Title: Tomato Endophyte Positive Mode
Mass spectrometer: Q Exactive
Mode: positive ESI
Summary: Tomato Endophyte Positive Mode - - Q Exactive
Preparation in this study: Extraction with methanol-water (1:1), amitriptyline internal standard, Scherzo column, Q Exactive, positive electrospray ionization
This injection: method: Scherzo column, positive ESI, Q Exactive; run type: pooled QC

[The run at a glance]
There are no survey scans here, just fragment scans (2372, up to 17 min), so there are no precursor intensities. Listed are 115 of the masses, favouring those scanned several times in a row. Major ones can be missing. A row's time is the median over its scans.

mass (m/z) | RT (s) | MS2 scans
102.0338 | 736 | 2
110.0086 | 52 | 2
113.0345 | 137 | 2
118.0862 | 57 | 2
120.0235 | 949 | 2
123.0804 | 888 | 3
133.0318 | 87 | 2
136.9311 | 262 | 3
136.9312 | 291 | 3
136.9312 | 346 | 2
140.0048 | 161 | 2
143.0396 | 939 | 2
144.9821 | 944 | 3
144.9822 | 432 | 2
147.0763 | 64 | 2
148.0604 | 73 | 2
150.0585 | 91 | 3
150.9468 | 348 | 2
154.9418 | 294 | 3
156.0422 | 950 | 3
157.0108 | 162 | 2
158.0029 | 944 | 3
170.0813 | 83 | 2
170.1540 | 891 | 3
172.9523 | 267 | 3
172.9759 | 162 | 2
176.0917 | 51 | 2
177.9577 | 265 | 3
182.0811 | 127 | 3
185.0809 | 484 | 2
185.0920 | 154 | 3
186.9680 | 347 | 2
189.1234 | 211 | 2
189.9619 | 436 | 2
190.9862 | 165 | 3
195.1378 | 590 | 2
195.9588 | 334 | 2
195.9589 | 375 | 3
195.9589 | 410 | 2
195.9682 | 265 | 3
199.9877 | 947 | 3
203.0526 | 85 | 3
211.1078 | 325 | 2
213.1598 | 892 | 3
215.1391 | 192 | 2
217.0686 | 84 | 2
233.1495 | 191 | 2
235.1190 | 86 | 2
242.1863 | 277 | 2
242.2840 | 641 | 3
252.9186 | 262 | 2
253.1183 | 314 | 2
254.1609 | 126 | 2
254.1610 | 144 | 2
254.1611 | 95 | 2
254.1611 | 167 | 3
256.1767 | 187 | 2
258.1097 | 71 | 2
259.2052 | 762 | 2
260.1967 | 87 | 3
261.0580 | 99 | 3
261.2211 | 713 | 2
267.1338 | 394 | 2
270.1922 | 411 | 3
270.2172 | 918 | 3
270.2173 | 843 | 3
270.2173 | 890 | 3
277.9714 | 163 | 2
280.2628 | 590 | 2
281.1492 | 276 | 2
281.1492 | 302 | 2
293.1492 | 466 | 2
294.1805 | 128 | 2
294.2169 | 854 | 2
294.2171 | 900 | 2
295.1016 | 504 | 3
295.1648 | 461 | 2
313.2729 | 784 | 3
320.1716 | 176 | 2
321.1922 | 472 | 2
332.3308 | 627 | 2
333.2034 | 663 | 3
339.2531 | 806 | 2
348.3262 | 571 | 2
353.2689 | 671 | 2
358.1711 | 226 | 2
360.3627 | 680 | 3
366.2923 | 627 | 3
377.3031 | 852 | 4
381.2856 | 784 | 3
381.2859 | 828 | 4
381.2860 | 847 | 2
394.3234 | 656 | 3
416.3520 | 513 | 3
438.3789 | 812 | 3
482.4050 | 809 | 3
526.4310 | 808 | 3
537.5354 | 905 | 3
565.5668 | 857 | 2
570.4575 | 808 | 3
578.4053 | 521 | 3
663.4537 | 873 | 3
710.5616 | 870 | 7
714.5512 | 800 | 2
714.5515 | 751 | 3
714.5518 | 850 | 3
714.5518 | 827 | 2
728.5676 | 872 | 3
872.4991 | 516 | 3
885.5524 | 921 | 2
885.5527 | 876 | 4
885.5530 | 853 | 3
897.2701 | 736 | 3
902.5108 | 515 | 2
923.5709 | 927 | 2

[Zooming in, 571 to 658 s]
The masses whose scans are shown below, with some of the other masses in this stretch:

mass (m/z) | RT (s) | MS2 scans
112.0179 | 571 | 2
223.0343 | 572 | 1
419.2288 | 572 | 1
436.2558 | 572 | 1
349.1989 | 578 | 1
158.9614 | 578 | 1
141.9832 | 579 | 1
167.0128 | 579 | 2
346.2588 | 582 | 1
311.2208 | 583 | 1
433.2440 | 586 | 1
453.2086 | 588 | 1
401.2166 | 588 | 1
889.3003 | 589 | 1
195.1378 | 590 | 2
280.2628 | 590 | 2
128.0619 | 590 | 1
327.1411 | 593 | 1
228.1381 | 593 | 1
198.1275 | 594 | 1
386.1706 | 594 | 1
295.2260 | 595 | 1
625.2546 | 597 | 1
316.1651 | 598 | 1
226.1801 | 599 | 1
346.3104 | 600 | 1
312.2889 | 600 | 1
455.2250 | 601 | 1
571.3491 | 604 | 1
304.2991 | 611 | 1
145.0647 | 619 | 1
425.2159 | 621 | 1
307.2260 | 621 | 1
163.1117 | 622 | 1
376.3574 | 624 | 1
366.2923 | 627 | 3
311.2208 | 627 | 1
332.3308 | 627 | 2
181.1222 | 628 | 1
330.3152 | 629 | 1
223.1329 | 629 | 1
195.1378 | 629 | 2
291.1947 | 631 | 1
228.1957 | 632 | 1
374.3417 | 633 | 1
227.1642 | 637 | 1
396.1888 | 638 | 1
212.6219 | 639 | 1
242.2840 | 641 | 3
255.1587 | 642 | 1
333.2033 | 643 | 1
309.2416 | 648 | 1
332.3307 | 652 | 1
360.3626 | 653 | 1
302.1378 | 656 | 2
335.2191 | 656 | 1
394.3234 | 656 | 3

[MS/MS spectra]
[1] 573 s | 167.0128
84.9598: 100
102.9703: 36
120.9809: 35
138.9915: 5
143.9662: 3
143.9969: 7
Likely inorganic or metal-containing ion. Confidence 0.80.

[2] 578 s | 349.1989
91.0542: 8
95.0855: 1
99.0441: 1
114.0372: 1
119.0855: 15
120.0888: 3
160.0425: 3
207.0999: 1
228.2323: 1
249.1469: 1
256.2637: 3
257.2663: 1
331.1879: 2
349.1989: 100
Best ion formula, uncertain: C18H30NaO5+. Confidence 0.50.
Annotated peaks: m/z 91.0542 C7H7+; m/z 99.0441 C5H7O2+; m/z 119.0855 C9H11+; m/z 207.0999 C10H16NaO3+; m/z 249.1469 C13H22NaO3+; m/z 331.1879 C18H28NaO4+ loss of H2O; m/z 349.1989 precursor

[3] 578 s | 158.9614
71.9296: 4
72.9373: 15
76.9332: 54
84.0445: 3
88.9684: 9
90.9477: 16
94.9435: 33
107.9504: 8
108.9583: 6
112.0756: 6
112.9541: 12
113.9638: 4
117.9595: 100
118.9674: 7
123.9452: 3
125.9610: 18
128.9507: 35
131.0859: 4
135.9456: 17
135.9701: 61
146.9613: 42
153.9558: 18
Likely salt cluster ion. Confidence 0.80.

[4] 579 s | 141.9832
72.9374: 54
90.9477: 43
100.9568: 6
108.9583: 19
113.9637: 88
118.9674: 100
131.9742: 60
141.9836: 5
Likely inorganic or metal-containing ion. Confidence 0.80.

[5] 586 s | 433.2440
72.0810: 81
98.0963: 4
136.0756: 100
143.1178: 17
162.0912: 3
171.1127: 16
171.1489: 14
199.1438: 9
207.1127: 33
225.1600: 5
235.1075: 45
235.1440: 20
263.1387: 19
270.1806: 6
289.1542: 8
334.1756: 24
Likely formula C22H32N4O5 ([M+H]+, ion C22H33N4O5+). Confidence 0.97. Class: Carboxylic acids and derivatives.
Annotated peaks: m/z 72.0810 C4H10N+; m/z 136.0756 C8H10NO+; m/z 143.1178 C7H15N2O+; m/z 171.1127 C8H15N2O2+; m/z 171.1489 C9H19N2O+; m/z 199.1438 C10H19N2O2+; m/z 207.1127 C11H15N2O2+; m/z 225.1600 C12H21N2O2+; m/z 235.1075 C12H15N2O3+; m/z 235.1440 C13H19N2O2+; m/z 263.1387 C14H19N2O3+; m/z 270.1806 C13H24N3O3+; m/z 289.1542 C16H21N2O3+; m/z 334.1756 C17H24N3O4+ loss of C5H9NO
Candidates for C22H32N4O5 [M+H]+, with the chance of each: CC1NC(=O)C(Cc2ccc(O)cc2)NC(=O)C(C(C)C)NC(=O)C(C(C)C)NC1=O (in silico): 0.09; CC1NC(=O)C(C(C)C)NC(=O)C(C(C)C)NC(=O)C(Cc2ccc(O)cc2)NC1=O (in silico): 0.08; not listed: 0.83

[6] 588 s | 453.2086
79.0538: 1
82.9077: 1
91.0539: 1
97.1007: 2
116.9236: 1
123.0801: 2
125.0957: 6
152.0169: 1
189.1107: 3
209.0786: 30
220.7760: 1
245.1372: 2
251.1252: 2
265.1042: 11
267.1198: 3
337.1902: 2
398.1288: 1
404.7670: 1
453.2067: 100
Likely formula C21H34O9 ([M+Na]+, ion C21H34NaO9+). Confidence 0.85.
Annotated peaks: m/z 79.0538 C6H7+; m/z 91.0539 C7H7+; m/z 97.1007 C7H13+; m/z 123.0801 C8H11O+; m/z 125.0957 C8H13O+; m/z 209.0786 C9H14NaO4+; m/z 251.1252 C12H20NaO4+; m/z 265.1042 C12H18NaO5+; m/z 267.1198 C12H20NaO5+; m/z 453.2067 precursor

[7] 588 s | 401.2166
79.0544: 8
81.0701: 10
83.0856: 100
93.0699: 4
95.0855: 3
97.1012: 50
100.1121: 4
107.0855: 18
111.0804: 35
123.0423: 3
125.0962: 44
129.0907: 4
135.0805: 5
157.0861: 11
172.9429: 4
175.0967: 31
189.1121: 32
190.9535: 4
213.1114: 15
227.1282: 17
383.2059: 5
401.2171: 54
Best ion formula, uncertain: C20H33O8+. Confidence 0.70.
Annotated peaks: m/z 79.0544 C6H7+; m/z 81.0701 C6H9+; m/z 83.0856 C6H11+; m/z 93.0699 C7H9+; m/z 97.1012 C7H13+; m/z 107.0855 C8H11+; m/z 111.0804 C7H11O+; m/z 125.0962 C8H13O+; m/z 129.0907 C7H13O2+; m/z 135.0805 C9H11O+; m/z 157.0861 C8H13O3+; m/z 175.0967 C8H15O4+; m/z 189.1121 C9H17O4+; m/z 213.1114 C11H17O4+; m/z 227.1282 C12H19O4+; m/z 383.2059 C20H31O7+ loss of H2O; m/z 401.2171 precursor

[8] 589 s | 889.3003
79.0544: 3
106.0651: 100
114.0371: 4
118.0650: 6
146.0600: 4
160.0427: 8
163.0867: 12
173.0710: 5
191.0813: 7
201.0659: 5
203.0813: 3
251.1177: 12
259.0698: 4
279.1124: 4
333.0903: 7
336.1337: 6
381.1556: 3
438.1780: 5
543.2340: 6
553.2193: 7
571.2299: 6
Low-mass fragments fit 118.0650 C8H8N+, 106.0651 C7H8N+.

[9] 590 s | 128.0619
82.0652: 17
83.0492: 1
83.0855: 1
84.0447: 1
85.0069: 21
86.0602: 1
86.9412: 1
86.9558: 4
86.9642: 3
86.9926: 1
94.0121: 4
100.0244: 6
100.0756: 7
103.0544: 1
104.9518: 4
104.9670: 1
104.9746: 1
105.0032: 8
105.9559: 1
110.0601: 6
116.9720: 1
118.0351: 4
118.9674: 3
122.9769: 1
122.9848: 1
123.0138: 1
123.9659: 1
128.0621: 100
Unassigned.

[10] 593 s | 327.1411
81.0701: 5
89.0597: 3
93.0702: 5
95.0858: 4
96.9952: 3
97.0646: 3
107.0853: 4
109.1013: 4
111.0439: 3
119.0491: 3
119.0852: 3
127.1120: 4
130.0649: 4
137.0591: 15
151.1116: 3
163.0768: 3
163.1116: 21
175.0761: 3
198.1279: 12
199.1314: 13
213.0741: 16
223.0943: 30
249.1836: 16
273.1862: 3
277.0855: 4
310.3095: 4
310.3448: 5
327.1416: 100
Best ion formula, uncertain: C14H24NaO7+. Confidence 0.52.
Annotated peaks: m/z 81.0701 C6H9+; m/z 89.0597 C4H9O2+; m/z 93.0702 C7H9+; m/z 95.0858 C7H11+; m/z 97.0646 C6H9O+; m/z 107.0853 C8H11+; m/z 109.1013 C8H13+; m/z 111.0439 C6H7O2+; m/z 119.0491 C8H7O+; m/z 119.0852 C9H11+; m/z 127.1120 C8H15O+; m/z 137.0591 C8H9O2+; m/z 151.1116 C10H15O+; m/z 163.1116 C11H15O+; m/z 175.0761 C11H11O2+; m/z 199.1314 C9H20NaO3+; m/z 213.0741 C8H14NaO5+; m/z 223.0943 C10H16NaO4+; m/z 327.1416 precursor
Candidates for C14H24O7 [M+Na]+, with the chance of each: [4-propanoyloxy-3-(propanoyloxymethoxy)butyl] propanoate, CCC(=O)OCCC(COC(=O)CC)OCOC(=O)CC: 0.23; not listed: 0.77

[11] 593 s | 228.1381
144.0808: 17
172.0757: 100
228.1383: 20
Likely formula C15H17NO ([M+H]+, ion C15H18NO+). Confidence 0.89.
Annotated peaks: m/z 144.0808 C10H10N+ loss of C5H8O; m/z 172.0757 C11H10NO+ loss of C4H8; m/z 228.1383 precursor
Candidates for C15H17NO [M+H]+, with the chance of each: 4-(4-butoxyphenyl)pyridine, CCCCOc1ccc(-c2ccncc2)cc1: 0.13; not listed: 0.87

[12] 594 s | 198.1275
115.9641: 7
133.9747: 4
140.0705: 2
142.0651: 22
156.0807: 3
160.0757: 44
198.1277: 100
The ion is C14H16N+.

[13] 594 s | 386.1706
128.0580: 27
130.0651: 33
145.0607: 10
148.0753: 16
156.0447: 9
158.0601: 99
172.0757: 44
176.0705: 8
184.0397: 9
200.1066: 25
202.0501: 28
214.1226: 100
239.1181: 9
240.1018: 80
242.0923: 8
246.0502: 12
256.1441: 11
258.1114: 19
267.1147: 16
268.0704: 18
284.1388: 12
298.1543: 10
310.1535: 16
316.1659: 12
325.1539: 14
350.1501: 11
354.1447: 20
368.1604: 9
Likely formula C20H23N3O5 ([M+H]+, ion C20H24N3O5+). Confidence 0.85.
Annotated peaks: m/z 130.0651 C9H8N+; m/z 145.0607 C5H9N2O3+; m/z 148.0753 C9H10NO+; m/z 156.0447 C10H6NO+; m/z 158.0601 C10H8NO+; m/z 172.0757 C11H10NO+; m/z 176.0705 C10H10NO2+; m/z 184.0397 C11H6NO2+; m/z 200.1066 C13H14NO+; m/z 202.0501 C11H8NO3+; m/z 214.1226 C14H16NO+; m/z 239.1181 C15H15N2O+; m/z 240.1018 C15H14NO2+; m/z 242.0923 C13H12N3O2+; m/z 246.0502 C11H8N3O4+; m/z 256.1441 C15H18N3O+; m/z 258.1114 C15H16NO3+; m/z 268.0704 C14H10N3O3+; m/z 284.1388 C16H18N3O2+; m/z 298.1543 C17H20N3O2+ loss of C3H4O3; m/z 310.1535 C18H20N3O2+ loss of C2H4O3; m/z 316.1659 C17H22N3O3+ loss of C3H2O2; m/z 325.1539 C19H21N2O3+ loss of CH3NO2; m/z 350.1501 C20H20N3O3+ loss of 2 H2O; m/z 354.1447 C19H20N3O4+ loss of CH4O; m/z 368.1604 C20H22N3O4+ loss of H2O

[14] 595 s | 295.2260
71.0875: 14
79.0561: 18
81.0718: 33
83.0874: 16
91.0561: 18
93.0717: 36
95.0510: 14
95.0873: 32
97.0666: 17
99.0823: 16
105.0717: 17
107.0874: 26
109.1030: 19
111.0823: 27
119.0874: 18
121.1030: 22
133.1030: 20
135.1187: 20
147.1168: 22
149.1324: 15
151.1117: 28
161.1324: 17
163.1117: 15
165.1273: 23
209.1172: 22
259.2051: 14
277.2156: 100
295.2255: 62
The ion is C18H31O3+. A better scan would help confirm this. Some main peaks are unassigned, so the spectrum may be mixed.

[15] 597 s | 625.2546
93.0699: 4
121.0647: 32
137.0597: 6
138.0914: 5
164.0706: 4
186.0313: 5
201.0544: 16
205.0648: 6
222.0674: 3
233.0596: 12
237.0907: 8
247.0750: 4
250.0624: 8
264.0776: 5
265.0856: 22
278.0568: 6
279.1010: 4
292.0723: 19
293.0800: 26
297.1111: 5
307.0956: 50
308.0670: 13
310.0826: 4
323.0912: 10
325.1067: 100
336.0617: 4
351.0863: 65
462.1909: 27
[M+H]+ of C36H36N2O8; best candidate, uncertain: Grossamide or its isomer, COc1cc(C2Oc3c(OC)cc(C=CC(=O)NCCc4ccc(O)cc4)cc3C2C(=O)NCCc2ccc(O)cc2)ccc1O. Confidence 0.54.
Annotated peaks: m/z 121.0647 C8H9O+; m/z 137.0597 C8H9O2+; m/z 138.0914 C8H12NO+; m/z 164.0706 C9H10NO2+; m/z 201.0544 C12H9O3+; m/z 205.0648 C15H9O+; m/z 233.0596 C16H9O2+; m/z 237.0907 C16H13O2+; m/z 265.0856 C17H13O3+; m/z 292.0723 C18H12O4+•; m/z 293.0800 C18H13O4+; m/z 297.1111 C18H17O4+; m/z 307.0956 C19H15O4+; m/z 308.0670 C18H12O5+•; m/z 323.0912 C19H15O5+; m/z 325.1067 C19H17O5+; m/z 351.0863 C20H15O6+; m/z 462.1909 C27H28NO6+
Candidates for C36H36N2O8 [M+H]+, with the chance of each: Grossamide or its isomer, COc1cc(C2Oc3c(OC)cc(C=CC(=O)NCCc4ccc(O)cc4)cc3C2C(=O)NCCc2ccc(O)cc2)ccc1O: 0.54; COc1cc(C=C(C(=O)NCCc2ccc(O)cc2)C(=Cc2ccc(O)c(OC)c2)C(=O)NCCc2ccc(O)cc2)ccc1O: 0.03; not listed: 0.43

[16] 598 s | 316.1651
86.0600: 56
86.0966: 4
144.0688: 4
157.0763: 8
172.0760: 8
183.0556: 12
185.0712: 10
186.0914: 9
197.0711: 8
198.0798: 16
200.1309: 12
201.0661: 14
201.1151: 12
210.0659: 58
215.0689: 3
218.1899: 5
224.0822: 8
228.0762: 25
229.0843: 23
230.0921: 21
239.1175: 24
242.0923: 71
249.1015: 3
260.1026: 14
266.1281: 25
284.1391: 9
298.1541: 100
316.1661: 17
Reads as calcium adduct ion (CaC11H29N2O4Na+). Confidence 0.62.

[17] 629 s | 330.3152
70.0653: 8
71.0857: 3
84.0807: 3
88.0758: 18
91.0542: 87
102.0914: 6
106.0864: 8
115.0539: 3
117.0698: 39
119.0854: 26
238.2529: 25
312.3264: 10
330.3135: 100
The ion is C23H40N+. Confidence 0.97.
Annotated peaks: m/z 70.0653 C4H8N+; m/z 91.0542 C7H7+; m/z 117.0698 C9H9+; m/z 119.0854 C9H11+; m/z 238.2529 C16H32N+ loss of C7H8; m/z 330.3135 precursor

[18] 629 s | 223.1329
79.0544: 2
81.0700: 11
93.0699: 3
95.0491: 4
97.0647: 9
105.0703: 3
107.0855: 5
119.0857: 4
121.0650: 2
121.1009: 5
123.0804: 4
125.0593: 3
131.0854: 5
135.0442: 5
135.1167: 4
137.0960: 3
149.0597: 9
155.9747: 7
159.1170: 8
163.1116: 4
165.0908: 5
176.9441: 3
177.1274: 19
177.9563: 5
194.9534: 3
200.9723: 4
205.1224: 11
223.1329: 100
Likely formula C13H18O3 ([M+H]+, ion C13H19O3+). Confidence 0.82.
Annotated peaks: m/z 79.0544 C6H7+; m/z 81.0700 C6H9+; m/z 93.0699 C7H9+; m/z 95.0491 C6H7O+; m/z 97.0647 C6H9O+; m/z 105.0703 C8H9+; m/z 107.0855 C8H11+; m/z 119.0857 C9H11+; m/z 121.0650 C8H9O+; m/z 121.1009 C9H13+; m/z 123.0804 C8H11O+; m/z 125.0593 C7H9O2+ loss of C6H10O; m/z 131.0854 C10H11+ loss of C3H8O3; m/z 135.0442 C8H7O2+ loss of C5H12O; m/z 135.1167 C10H15+ loss of C3H4O3; m/z 137.0960 C9H13O+ loss of C4H6O2; m/z 149.0597 C9H9O2+ loss of C4H10O; m/z 159.1170 C12H15+ loss of CH2O2 + H2O; m/z 163.1116 C11H15O+ loss of C2H4O2; m/z 165.0908 C10H13O2+ loss of C3H6O; m/z 177.1274 C12H17O+ loss of CH2O2; m/z 205.1224 C13H17O2+ loss of H2O; m/z 223.1329 precursor
Candidates for C13H18O3 [M+H]+, with the chance of each: CC1=C2CC(C(=O)O)CCC2(C)CCC1=O: 0.10; not listed: 0.90

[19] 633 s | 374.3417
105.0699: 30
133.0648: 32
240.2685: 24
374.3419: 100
Likely formula C25H44NO ([M]+, ion C25H44NO+). Confidence 0.80.
Annotated peaks: m/z 105.0699 C8H9+; m/z 133.0648 C9H9O+; m/z 240.2685 C16H34N+; m/z 374.3419 precursor
Candidates for C25H44NO [M]+, with the chance of each: CCCCCCCCCCCCCC[N+](C)(C)Cc1ccc(C(C)=O)cc1 (in silico): 0.20; not listed: 0.80

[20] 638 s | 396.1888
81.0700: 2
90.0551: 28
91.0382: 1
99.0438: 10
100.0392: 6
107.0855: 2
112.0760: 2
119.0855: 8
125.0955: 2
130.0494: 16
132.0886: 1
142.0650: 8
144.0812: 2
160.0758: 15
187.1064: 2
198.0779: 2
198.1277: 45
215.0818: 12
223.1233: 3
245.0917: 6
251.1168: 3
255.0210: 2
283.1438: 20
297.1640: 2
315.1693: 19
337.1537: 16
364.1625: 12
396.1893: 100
Precursor loses CH4O to 364.1625. Low-mass fragments fit 142.0650 C10H8N+, 130.0494 C5H8NO3+, 119.0855 C9H11+, 100.0392 C4H6NO2+, 90.0551 C3H8NO2+.

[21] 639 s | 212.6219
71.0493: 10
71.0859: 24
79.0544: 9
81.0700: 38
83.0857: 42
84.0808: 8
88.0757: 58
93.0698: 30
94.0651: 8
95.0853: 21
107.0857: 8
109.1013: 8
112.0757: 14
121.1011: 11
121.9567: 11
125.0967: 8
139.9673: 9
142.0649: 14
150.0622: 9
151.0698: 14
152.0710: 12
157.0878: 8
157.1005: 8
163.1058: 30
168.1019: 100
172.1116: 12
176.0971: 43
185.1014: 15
No confident match or formula.

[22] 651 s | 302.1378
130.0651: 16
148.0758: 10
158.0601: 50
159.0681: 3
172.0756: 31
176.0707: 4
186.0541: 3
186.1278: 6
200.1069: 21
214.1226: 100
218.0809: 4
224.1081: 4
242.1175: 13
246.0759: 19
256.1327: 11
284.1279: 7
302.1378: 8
Likely formula C17H19NO4 ([M+H]+, ion C17H20NO4+). Confidence 0.82.
Annotated peaks: m/z 130.0651 C9H8N+; m/z 148.0758 C9H10NO+; m/z 158.0601 C10H8NO+; m/z 172.0756 C11H10NO+; m/z 186.1278 C13H16N+; m/z 200.1069 C13H14NO+; m/z 214.1226 C14H16NO+ loss of C3H4O3; m/z 218.0809 C12H12NO3+ loss of C5H8O; m/z 224.1081 C15H14NO+ loss of C2H6O3; m/z 242.1175 C15H16NO2+ loss of C2H4O2; m/z 246.0759 C13H12NO4+ loss of C4H8; m/z 256.1327 C16H18NO2+ loss of CH2O2; m/z 284.1279 C17H18NO3+ loss of H2O; m/z 302.1378 precursor

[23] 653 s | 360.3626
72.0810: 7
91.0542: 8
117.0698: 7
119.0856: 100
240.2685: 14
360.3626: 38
The ion is C25H46N+. Confidence 1.00. Class: Benzene and substituted derivatives.
Annotated peaks: m/z 72.0810 C4H10N+; m/z 91.0542 C7H7+; m/z 117.0698 C9H9+; m/z 119.0856 C9H11+; m/z 240.2685 C16H34N+; m/z 360.3626 precursor

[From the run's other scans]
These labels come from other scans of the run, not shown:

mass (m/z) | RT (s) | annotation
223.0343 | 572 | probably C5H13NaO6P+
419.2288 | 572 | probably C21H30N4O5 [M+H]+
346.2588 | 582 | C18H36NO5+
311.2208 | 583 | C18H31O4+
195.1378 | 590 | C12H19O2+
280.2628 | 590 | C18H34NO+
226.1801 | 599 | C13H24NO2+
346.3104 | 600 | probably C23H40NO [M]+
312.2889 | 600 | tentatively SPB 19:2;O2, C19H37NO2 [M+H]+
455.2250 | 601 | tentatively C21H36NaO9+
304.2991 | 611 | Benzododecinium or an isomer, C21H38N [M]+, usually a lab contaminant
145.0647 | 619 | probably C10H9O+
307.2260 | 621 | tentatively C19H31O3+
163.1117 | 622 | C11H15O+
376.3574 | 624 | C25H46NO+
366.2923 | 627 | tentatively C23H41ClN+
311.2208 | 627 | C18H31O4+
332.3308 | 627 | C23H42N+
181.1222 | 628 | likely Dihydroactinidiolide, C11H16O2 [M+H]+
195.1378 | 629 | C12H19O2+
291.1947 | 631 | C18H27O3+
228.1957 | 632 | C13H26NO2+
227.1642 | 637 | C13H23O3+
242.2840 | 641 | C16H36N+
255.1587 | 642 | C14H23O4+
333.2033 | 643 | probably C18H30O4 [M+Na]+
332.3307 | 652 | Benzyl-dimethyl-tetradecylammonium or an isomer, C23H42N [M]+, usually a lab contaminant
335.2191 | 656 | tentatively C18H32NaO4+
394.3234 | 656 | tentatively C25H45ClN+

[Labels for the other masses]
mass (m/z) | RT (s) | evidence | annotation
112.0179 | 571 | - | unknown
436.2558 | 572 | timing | probably [M+NH4]+ of the molecule that gives 419.2288 (C21H30N4O5)
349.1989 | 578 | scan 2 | tentatively C18H30NaO5+
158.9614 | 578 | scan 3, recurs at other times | probably a salt cluster ion (perhaps background, or a peak's tail)
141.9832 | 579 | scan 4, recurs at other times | probably an inorganic or metal-containing ion (perhaps background, or a peak's tail)
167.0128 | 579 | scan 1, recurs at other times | probably an inorganic or metal-containing ion (perhaps background, or a peak's tail)
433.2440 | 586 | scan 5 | probably C22H32N4O5 [M+H]+
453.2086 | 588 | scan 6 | probably C21H34O9 [M+Na]+
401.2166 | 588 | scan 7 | tentatively C20H33O8+
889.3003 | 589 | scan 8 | unknown
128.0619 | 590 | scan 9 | unknown
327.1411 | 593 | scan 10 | tentatively C14H24NaO7+
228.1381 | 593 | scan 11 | probably C15H17NO [M+H]+
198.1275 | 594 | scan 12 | probably C14H16N+
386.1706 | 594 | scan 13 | probably C20H23N3O5 [M+H]+
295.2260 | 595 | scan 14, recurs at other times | probably C18H31O3+ (the spectrum may be mixed) (perhaps background, or a peak's tail)
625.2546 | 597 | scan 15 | tentatively Grossamide or its isomer, C36H36N2O8 [M+H]+
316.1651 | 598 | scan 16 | probably a calcium adduct ion
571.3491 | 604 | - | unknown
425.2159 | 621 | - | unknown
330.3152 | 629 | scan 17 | C23H40N+
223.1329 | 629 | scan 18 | probably C13H18O3 [M+H]+
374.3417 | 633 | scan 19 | probably C25H44NO [M]+
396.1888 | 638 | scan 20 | unknown
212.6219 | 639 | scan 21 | unknown
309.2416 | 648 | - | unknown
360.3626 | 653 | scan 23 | C25H46N+
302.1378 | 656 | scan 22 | probably C17H19NO4 [M+H]+

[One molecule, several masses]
- At 572 s, 2 masses probably come from one molecule, C21H30N4O5: 419.2288 [M+H]+ and 436.2558 [M+NH4]+.